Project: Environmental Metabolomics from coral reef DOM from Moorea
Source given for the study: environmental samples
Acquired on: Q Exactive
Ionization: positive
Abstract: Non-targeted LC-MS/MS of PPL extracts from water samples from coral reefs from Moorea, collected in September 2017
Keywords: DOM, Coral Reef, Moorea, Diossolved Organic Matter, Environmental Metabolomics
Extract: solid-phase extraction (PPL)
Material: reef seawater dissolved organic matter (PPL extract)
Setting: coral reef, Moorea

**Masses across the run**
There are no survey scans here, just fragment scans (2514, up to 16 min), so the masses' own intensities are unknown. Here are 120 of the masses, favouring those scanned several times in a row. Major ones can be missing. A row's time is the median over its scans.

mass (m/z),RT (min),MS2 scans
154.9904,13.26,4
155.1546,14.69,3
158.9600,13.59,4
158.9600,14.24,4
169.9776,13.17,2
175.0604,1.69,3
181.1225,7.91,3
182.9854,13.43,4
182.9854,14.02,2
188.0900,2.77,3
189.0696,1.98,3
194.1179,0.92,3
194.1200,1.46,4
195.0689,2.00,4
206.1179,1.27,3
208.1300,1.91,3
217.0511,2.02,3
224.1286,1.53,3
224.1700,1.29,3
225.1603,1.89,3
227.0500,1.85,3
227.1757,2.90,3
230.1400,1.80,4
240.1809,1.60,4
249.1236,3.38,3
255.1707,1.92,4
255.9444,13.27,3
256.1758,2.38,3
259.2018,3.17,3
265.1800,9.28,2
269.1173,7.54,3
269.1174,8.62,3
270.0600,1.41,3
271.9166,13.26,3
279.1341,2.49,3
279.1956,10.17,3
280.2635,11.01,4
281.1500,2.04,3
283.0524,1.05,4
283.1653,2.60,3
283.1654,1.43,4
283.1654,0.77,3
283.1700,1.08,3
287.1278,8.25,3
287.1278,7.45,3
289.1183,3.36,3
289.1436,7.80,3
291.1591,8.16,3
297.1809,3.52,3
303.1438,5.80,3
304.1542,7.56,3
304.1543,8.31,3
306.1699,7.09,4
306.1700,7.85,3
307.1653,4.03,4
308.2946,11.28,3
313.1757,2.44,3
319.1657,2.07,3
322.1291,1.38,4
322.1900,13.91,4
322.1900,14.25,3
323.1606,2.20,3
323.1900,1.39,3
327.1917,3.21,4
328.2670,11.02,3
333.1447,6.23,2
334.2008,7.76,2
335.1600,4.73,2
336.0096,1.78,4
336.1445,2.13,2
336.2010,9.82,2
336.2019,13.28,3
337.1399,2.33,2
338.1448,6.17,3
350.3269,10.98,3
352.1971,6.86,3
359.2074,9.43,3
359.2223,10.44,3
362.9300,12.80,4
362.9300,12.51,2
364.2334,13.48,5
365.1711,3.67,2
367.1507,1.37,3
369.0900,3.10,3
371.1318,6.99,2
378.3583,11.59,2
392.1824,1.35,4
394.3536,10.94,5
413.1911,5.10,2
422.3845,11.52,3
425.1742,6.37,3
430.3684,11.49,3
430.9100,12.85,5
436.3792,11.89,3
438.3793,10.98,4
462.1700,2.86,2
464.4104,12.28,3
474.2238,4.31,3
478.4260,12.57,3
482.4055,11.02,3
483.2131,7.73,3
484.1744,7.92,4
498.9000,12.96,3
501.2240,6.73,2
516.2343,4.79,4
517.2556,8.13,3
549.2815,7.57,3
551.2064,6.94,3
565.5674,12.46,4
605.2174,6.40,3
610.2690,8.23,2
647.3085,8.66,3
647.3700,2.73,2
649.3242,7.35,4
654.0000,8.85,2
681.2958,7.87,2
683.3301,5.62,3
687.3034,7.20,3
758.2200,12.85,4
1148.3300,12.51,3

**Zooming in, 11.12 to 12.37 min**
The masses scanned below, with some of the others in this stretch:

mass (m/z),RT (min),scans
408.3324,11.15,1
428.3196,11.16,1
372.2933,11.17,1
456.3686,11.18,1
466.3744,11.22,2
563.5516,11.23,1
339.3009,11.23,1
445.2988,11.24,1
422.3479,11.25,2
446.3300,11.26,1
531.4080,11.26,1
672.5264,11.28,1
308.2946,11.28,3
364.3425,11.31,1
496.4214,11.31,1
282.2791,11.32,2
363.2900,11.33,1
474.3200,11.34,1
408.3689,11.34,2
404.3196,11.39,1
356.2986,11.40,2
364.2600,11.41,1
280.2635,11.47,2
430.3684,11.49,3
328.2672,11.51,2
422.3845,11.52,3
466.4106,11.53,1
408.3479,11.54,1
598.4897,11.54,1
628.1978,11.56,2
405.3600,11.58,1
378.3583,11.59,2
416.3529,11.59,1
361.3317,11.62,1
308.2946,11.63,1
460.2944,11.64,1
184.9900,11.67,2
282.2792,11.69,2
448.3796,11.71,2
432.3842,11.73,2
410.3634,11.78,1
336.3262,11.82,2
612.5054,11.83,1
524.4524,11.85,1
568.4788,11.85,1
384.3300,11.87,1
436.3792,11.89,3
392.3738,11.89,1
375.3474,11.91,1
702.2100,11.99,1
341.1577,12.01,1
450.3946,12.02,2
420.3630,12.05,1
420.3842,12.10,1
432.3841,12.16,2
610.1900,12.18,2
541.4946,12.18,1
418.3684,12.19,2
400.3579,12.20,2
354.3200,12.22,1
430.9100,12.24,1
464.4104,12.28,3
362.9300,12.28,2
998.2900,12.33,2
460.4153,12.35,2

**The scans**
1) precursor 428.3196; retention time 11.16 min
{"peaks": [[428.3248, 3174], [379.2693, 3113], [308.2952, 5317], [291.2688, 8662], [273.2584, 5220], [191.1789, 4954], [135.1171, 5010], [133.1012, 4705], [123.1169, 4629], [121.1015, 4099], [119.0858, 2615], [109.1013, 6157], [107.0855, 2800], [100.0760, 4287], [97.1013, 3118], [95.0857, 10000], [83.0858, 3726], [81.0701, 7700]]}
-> Best ion formula, uncertain: C24H46NO3S+. Estimated probability 0.52.
Peak formulas, by exact mass: 81.0701 C6H9+; 83.0858 C6H11+; 95.0857 C7H11+; 97.1013 C7H13+; 100.0760 C5H10NO+; 107.0855 C8H11+; 109.1013 C8H13+; 119.0858 C9H11+; 121.1015 C9H13+; 123.1169 C9H15+; 133.1012 C10H13+; 135.1171 C10H15+; 191.1789 C14H23+; 273.2584 C20H33+; 291.2688 C20H35O+; 308.2952 C20H38NO+; 428.3248 precursor

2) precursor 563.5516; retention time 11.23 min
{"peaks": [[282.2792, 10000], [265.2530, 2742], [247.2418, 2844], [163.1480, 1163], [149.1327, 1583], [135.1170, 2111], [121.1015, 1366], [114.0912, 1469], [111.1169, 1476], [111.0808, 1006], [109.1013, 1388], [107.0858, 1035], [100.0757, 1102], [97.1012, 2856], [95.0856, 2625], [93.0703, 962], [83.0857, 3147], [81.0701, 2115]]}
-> Ion formula C36H71N2O2+; adduct and structure open. Estimated probability 1.00.
Peak formulas, by exact mass: 81.0701 C6H9+; 83.0857 C6H11+; 93.0703 C7H9+; 95.0856 C7H11+; 97.1012 C7H13+; 100.0757 C5H10NO+; 107.0858 C8H11+; 109.1013 C8H13+; 111.0808 C7H11O+; 111.1169 C8H15+; 114.0912 C6H12NO+; 121.1015 C9H13+; 135.1170 C10H15+; 149.1327 C11H17+; 163.1480 C12H19+; 247.2418 C18H31+; 265.2530 C18H33O+; 282.2792 C18H36NO+

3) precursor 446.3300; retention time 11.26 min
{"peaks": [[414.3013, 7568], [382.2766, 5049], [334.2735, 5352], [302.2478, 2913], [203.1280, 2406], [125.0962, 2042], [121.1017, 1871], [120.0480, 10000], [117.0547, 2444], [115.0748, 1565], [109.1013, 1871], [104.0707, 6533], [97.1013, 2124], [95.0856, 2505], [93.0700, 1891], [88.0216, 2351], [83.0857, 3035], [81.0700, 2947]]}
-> Best ion formula, uncertain: C24H48NO4S+. Estimated probability 0.79.
Peak formulas, by exact mass: 81.0700 C6H9+; 83.0857 C6H11+; 93.0700 C7H9+; 95.0856 C7H11+; 97.1013 C7H13+; 109.1013 C8H13+; 115.0748 C6H11O2+; 117.0547 C5H9O3+; 121.1017 C9H13+; 125.0962 C8H13O+; 203.1280 C10H19O4+; 334.2735 C21H36NO2+; 382.2766 C22H40NO2S+

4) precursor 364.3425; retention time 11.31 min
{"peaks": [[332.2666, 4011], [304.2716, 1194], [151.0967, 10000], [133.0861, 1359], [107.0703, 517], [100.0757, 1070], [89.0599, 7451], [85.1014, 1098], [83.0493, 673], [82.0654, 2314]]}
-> Ion formula C20H46NO4+; adduct and structure open. Estimated probability 0.98. Class: Organooxygen compounds.
Peak formulas, by exact mass: 83.0493 C5H7O+; 85.1014 C6H13+; 107.0703 C4H11O3+; 151.0967 C6H15O4+

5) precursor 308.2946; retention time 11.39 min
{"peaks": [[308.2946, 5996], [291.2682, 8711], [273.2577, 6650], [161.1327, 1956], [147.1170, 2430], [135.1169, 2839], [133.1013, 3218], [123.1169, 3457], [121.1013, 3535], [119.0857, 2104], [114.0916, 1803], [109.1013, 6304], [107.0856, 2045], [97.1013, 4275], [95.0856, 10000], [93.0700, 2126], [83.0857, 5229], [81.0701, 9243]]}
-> Ion formula C20H38NO+; adduct and structure open. Estimated probability 1.00.
Peak formulas, by exact mass: 81.0701 C6H9+; 83.0857 C6H11+; 93.0700 C7H9+; 95.0856 C7H11+; 97.1013 C7H13+; 107.0856 C8H11+; 109.1013 C8H13+; 114.0916 C6H12NO+; 119.0857 C9H11+; 121.1013 C9H13+; 123.1169 C9H15+; 133.1013 C10H13+; 135.1169 C10H15+; 147.1170 C11H15+; 161.1327 C12H17+; 273.2577 C20H33+; 291.2682 C20H35O+; 308.2946 precursor

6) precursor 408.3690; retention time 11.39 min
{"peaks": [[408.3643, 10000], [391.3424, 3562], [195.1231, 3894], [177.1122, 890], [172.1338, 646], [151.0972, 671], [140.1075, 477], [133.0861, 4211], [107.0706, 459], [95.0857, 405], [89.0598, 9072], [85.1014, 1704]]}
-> Precursor loses NH3 to 391.3424. Small ions: 172.1338 C9H18NO2+, 140.1075 C8H14NO+, 133.0861 C6H13O3+, 107.0706 C4H11O3+, 89.0598 C4H9O2+, 85.1014 C6H13+. Commonly read as 133.0861 (polyethylene glycol unit), 89.0598 (polyethylene glycol unit), though other structures fit. No confident formula. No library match.

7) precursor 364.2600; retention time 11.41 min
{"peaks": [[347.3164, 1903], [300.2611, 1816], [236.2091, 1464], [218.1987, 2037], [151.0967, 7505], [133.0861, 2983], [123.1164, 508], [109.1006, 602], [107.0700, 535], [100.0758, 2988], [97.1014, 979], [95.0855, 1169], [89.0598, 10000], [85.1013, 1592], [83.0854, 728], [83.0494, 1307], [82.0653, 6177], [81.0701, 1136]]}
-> Small ions: 151.0967 C6H15O4+, 133.0861 C6H13O3+, 123.1164 C9H15+, 109.1006 C8H13+, 107.0700 C4H11O3+, 100.0758 C5H10NO+, 97.1014 C7H13+, 95.0855 C7H11+, 89.0598 C4H9O2+, 85.1013 C6H13+, 83.0854 C6H11+, 83.0494 C5H7O+, 82.0653 C5H8N+, 81.0701 C6H9+. Commonly read as 133.0861 (polyethylene glycol unit), 89.0598 (polyethylene glycol unit), though other structures fit. No confident formula. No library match.

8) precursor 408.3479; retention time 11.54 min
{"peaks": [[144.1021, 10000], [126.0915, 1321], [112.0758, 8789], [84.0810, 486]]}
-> Ion formula C25H46NO3+; adduct and structure open. Estimated probability 0.93.
Peak formulas, by exact mass: 84.0810 C5H10N+; 112.0758 C6H10NO+; 126.0915 C7H12NO+; 144.1021 C7H14NO2+

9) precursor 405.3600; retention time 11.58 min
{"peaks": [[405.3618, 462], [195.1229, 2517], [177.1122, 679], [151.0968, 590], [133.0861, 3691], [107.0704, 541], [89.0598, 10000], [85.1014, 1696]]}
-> C23H49O5+; most likely C23H48O5 as [M+H]+. No structure assigned. Estimated probability 0.96.
Peak formulas, by exact mass: 85.1014 C6H13+; 107.0704 C4H11O3+; 151.0968 C6H15O4+; 195.1229 C8H19O5+; 405.3618 precursor

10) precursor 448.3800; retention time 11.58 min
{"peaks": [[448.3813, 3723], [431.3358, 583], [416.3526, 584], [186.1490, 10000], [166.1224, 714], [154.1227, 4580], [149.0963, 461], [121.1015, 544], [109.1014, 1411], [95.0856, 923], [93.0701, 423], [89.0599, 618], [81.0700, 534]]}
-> Best ion formula, uncertain: C28H50NO3+. Estimated probability 0.87.
Peak formulas, by exact mass: 81.0700 C6H9+; 93.0701 C7H9+; 95.0856 C7H11+; 109.1014 C8H13+; 121.1015 C9H13+; 149.0963 C10H13O+; 154.1227 C9H16NO+; 166.1224 C10H16NO+; 186.1490 C10H20NO2+; 416.3526 C27H46NO2+; 448.3813 precursor

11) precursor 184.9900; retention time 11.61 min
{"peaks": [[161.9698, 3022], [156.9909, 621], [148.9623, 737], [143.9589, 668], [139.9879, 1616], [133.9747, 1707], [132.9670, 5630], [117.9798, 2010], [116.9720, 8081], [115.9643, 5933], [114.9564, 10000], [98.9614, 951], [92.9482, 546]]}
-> Likely inorganic or metal-containing ion. Estimated probability 0.80.

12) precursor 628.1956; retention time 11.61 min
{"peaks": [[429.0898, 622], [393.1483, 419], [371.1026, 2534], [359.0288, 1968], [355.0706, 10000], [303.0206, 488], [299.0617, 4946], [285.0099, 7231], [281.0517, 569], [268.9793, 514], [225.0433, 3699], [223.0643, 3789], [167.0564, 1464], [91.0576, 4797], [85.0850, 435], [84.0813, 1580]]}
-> Likely siloxane background ion. Estimated probability 0.95.

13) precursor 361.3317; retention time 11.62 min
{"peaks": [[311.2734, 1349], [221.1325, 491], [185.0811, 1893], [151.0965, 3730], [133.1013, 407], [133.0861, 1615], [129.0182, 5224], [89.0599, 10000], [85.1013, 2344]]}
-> [M+H]+ of C21H44O4; a weak lead is 2-[2-(2-pentadecoxyethoxy)ethoxy]ethanol, CCCCCCCCCCCCCCCOCCOCCOCCO or something close to it. Estimated probability 0.52.
Peak formulas, by exact mass: 85.1013 C6H13+; 133.1013 C10H13+; 151.0965 C6H15O4+
Candidates for C21H44O4 [M+H]+, with the chance of each: 43% 2-[2-(2-pentadecoxyethoxy)ethoxy]ethanol, CCCCCCCCCCCCCCCOCCOCCOCCO; 57% not listed

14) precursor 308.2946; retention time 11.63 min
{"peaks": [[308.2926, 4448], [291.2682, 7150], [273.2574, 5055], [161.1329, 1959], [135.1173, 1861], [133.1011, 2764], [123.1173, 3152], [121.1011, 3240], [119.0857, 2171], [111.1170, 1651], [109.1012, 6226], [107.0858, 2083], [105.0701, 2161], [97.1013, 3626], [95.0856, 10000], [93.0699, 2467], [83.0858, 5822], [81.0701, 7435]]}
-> Tentatively the lipid FA 20:2 amide (C20H37NO, [M+H]+). Estimated probability 0.50.
Peak formulas, by exact mass: 81.0701 C6H9+; 83.0858 C6H11+; 93.0699 C7H9+; 95.0856 C7H11+; 97.1013 C7H13+; 105.0701 C8H9+; 107.0858 C8H11+; 109.1012 C8H13+; 111.1170 C8H15+; 119.0857 C9H11+; 121.1011 C9H13+; 123.1173 C9H15+; 133.1011 C10H13+; 135.1173 C10H15+; 161.1329 C12H17+; 273.2574 C20H33+; 291.2682 C20H35O+; 308.2926 precursor

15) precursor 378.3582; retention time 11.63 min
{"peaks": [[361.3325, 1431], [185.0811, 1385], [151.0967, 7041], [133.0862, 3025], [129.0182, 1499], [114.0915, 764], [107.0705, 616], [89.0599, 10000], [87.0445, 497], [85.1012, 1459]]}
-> Comes out with scan 13, and the two masses fit one molecule, C21H44O4, as [M+H]+ there and [M+NH4]+ here. [M+NH4]+ of C21H44O4; a weak lead is 2-[2-(2-pentadecoxyethoxy)ethoxy]ethanol, CCCCCCCCCCCCCCCOCCOCCOCCO or something close to it. Estimated probability 0.64.
Peak formulas, by exact mass: 85.1012 C6H13+; 87.0445 C4H7O2+; 107.0705 C4H11O3+; 151.0967 C6H15O4+; 361.3325 C21H45O4+

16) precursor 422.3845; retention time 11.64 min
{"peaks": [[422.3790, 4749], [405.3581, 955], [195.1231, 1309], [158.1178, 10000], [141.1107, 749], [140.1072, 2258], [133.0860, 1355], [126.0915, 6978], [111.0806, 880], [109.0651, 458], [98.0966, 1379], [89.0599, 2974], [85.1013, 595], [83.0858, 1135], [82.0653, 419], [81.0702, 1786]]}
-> Best ion formula, uncertain: C23H52NO5+. Estimated probability 0.79.
Peak formulas, by exact mass: 81.0702 C6H9+; 83.0858 C6H11+; 85.1013 C6H13+; 109.0651 C7H9O+; 111.0806 C7H11O+; 158.1178 C8H16NO2+; 195.1231 C8H19O5+; 405.3581 C23H49O5+

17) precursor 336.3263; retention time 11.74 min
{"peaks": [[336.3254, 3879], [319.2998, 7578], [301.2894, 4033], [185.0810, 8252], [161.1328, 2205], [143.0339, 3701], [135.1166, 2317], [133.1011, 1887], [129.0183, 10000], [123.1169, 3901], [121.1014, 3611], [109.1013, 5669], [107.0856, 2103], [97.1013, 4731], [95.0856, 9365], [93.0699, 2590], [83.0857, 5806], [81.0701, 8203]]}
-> Best ion formula, uncertain: C22H42NO+. Estimated probability 0.80.
Peak formulas, by exact mass: 81.0701 C6H9+; 83.0857 C6H11+; 93.0699 C7H9+; 95.0856 C7H11+; 97.1013 C7H13+; 107.0856 C8H11+; 109.1013 C8H13+; 121.1014 C9H13+; 123.1169 C9H15+; 133.1011 C10H13+; 135.1166 C10H15+; 161.1328 C12H17+; 301.2894 C22H37+; 319.2998 C22H39O+; 336.3254 precursor

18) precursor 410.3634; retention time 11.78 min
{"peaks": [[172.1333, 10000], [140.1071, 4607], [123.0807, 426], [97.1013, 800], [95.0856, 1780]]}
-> C25H48NO3+; most likely C25H47NO3 as [M+H]+. No structure assigned. Estimated probability 0.92.
Peak formulas, by exact mass: 95.0856 C7H11+; 97.1013 C7H13+; 123.0807 C8H11O+; 140.1071 C8H14NO+; 172.1333 C9H18NO2+

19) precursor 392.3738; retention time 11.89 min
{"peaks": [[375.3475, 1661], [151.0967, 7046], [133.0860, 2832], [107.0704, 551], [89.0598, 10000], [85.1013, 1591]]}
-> [M+NH4]+ of C22H46O4; probably 2-[2-(2-hexadecoxyethoxy)ethoxy]ethanol, CCCCCCCCCCCCCCCCOCCOCCOCCO or a near isomer. Estimated probability 0.71. Class: Organooxygen compounds.
Peak formulas, by exact mass: 85.1013 C6H13+; 107.0704 C4H11O3+; 151.0967 C6H15O4+; 375.3475 C22H47O4+

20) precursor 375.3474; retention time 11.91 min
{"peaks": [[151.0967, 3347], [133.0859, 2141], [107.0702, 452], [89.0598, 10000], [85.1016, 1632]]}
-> Comes out with scan 19, and the two masses fit one molecule, C22H46O4, as [M+NH4]+ there and [M+H]+ here. That would make the ion C22H47O4+.
Peak formulas, by exact mass: 85.1016 C6H13+; 107.0702 C4H11O3+; 151.0967 C6H15O4+

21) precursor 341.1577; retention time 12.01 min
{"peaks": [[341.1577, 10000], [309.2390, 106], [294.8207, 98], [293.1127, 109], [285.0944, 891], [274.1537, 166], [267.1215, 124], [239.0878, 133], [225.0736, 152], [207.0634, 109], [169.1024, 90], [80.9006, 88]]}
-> C15H26NaO7+; most likely C15H26O7 as [M+Na]+. No structure assigned. Estimated probability 0.94.
Peak formulas, by exact mass: 169.1024 C13H13+; 207.0634 C9H12NaO4+; 225.0736 C9H14NaO5+; 267.1215 C12H20NaO5+; 285.0944 C11H18NaO7+; 341.1577 precursor

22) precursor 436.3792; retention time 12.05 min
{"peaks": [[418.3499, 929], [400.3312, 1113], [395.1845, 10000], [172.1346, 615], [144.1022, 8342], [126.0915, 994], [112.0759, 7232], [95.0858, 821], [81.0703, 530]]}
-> Best ion formula, uncertain: C27H50NO3+. Estimated probability 0.85.
Peak formulas, by exact mass: 81.0703 C6H9+; 95.0858 C7H11+; 112.0759 C6H10NO+; 126.0915 C7H12NO+; 144.1022 C7H14NO2+
Candidates, with the chance of each: 6% 7alpha,25-dihydroxycholesterol, CC(CCCC(C)(C)O)C1CCC2C3C(O)C=C4CC(O)CCC4(C)C3CCC12C as [M+NH4]+; 5% cholest-5-ene-3beta,7alpha,26-triol, CC(CO)CCCC(C)C1CCC2C3C(O)C=C4CC(O)CCC4(C)C3CCC12C as [M+NH4]+; 5% 1-oxoicos-2-en-10-yl 1-methylpiperidine-4-carboxylate, CCCCCCCCCCC(CCCCCCC=CC=O)OC(=O)C1CCN(C)CC1 as [M+H]+; 84% not listed

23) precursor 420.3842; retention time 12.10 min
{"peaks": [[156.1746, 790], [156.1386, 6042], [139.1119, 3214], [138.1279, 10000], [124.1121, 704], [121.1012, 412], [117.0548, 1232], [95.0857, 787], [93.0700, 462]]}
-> Ion formula C27H50NO2+; adduct and structure open. Estimated probability 0.97.
Peak formulas, by exact mass: 93.0700 C7H9+; 95.0857 C7H11+; 121.1012 C9H13+; 124.1121 C8H14N+; 138.1279 C9H16N+; 139.1119 C9H15O+; 156.1386 C9H18NO+; 156.1746 C10H22N+

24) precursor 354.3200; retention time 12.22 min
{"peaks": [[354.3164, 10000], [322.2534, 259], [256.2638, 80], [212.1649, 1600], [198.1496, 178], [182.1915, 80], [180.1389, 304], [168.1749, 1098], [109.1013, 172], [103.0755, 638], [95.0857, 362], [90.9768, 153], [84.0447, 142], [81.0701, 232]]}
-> Small ions: 168.1749 C11H22N+, 109.1013 C8H13+, 103.0755 C5H11O2+, 95.0857 C7H11+, 84.0447 C4H6NO+, 81.0701 C6H9+. No confident formula. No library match.

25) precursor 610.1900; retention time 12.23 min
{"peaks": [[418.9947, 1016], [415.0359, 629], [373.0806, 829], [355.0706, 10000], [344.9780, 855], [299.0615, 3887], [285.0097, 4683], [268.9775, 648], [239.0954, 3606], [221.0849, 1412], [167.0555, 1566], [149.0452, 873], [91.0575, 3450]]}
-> Likely siloxane background ion. Estimated probability 0.95.

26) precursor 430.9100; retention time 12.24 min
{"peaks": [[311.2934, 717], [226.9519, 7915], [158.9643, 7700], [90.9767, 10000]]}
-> Likely salt cluster ion. Estimated probability 0.80.

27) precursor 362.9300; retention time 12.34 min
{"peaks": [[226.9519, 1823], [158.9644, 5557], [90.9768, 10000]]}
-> Likely salt cluster ion. Estimated probability 0.97.

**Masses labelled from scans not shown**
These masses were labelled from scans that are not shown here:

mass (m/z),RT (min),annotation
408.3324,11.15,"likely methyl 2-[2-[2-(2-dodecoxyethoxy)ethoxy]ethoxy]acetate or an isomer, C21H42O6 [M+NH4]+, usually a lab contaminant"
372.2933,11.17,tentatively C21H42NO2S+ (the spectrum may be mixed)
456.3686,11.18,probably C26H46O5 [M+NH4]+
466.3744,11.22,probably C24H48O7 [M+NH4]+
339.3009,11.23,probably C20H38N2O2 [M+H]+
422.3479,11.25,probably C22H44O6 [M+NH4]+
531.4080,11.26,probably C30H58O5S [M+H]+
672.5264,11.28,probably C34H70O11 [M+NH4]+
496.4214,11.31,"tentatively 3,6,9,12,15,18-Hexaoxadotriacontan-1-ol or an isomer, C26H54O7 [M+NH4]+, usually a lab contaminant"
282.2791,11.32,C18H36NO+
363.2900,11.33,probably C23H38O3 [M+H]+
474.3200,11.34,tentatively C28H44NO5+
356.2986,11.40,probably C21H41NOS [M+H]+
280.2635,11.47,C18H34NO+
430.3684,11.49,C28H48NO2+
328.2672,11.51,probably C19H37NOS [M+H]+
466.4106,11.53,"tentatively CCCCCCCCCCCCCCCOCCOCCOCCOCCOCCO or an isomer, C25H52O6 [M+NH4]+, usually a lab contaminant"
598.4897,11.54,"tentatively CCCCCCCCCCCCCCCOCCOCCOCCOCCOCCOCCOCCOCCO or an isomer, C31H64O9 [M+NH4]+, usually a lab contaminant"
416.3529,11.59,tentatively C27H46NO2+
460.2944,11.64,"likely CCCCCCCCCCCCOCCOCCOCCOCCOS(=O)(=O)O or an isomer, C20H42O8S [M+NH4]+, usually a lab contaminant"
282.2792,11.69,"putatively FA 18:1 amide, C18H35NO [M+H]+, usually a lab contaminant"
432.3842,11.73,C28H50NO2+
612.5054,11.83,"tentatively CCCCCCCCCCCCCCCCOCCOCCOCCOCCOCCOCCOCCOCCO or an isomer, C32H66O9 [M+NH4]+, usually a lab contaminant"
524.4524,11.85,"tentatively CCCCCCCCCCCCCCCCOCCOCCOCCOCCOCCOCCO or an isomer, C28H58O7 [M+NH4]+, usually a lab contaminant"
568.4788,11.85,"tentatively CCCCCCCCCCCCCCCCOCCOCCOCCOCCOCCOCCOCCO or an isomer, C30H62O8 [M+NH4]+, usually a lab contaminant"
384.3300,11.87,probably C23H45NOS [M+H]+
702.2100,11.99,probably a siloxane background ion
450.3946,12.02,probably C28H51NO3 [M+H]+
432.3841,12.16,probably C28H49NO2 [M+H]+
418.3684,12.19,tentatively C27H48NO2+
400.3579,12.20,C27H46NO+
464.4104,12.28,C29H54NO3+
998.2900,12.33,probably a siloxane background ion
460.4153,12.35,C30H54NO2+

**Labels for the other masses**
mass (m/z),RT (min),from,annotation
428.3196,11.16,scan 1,tentatively C24H46NO3S+
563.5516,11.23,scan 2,C36H71N2O2+
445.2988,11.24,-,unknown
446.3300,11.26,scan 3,tentatively C24H48NO4S+
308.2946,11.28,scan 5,C20H38NO+
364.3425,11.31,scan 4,"C20H46NO4+, in a PEG-type series, so probably a contaminant"
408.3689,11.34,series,"likely an ethoxylated polymer, one of a series 44.026 Da apart in neutral mass"
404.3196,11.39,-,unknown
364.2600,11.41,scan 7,unknown
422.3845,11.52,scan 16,tentatively C23H52NO5+
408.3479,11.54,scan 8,C25H46NO3+
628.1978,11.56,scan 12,probably a siloxane background ion
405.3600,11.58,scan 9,probably C23H48O5 [M+H]+
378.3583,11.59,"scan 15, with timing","probably [M+NH4]+ of the molecule that gives 361.3317 (tentatively 2-[2-(2-pentadecoxyethoxy)ethoxy]ethanol or an isomer), usually a lab contaminant"
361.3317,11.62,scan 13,"tentatively 2-[2-(2-pentadecoxyethoxy)ethoxy]ethanol or an isomer, C21H44O4 [M+H]+, usually a lab contaminant"
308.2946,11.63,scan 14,"tentatively FA 20:2 amide, C20H37NO [M+H]+"
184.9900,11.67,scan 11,probably an inorganic or metal-containing ion
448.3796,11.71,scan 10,tentatively C28H50NO3+
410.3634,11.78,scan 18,probably C25H47NO3 [M+H]+
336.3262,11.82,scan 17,tentatively C22H42NO+
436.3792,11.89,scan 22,tentatively C27H50NO3+
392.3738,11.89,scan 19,"likely 2-[2-(2-hexadecoxyethoxy)ethoxy]ethanol or an isomer, C22H46O4 [M+NH4]+, usually a lab contaminant"
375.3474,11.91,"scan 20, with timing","probably [M+H]+ of the molecule that gives 392.3738 (likely 2-[2-(2-hexadecoxyethoxy)ethoxy]ethanol or an isomer), usually a lab contaminant"
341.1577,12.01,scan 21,probably C15H26O7 [M+Na]+
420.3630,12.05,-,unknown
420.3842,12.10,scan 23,C27H50NO2+
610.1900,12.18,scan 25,probably a siloxane background ion
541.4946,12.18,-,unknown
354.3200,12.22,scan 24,unknown
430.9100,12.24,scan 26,probably a salt cluster ion
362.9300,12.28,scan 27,probably a salt cluster ion

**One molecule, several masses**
- At 11.62 min, 2 masses probably come from one molecule, tentatively 2-[2-(2-pentadecoxyethoxy)ethoxy]ethanol or an isomer (C21H44O4), usually a lab contaminant: 361.3317 [M+H]+ and 378.3583 [M+NH4]+.
- At 11.89 min, 2 masses probably come from one molecule, likely 2-[2-(2-hexadecoxyethoxy)ethoxy]ethanol or an isomer (C22H46O4), usually a lab contaminant: 392.3738 [M+NH4]+ and 375.3474 [M+H]+.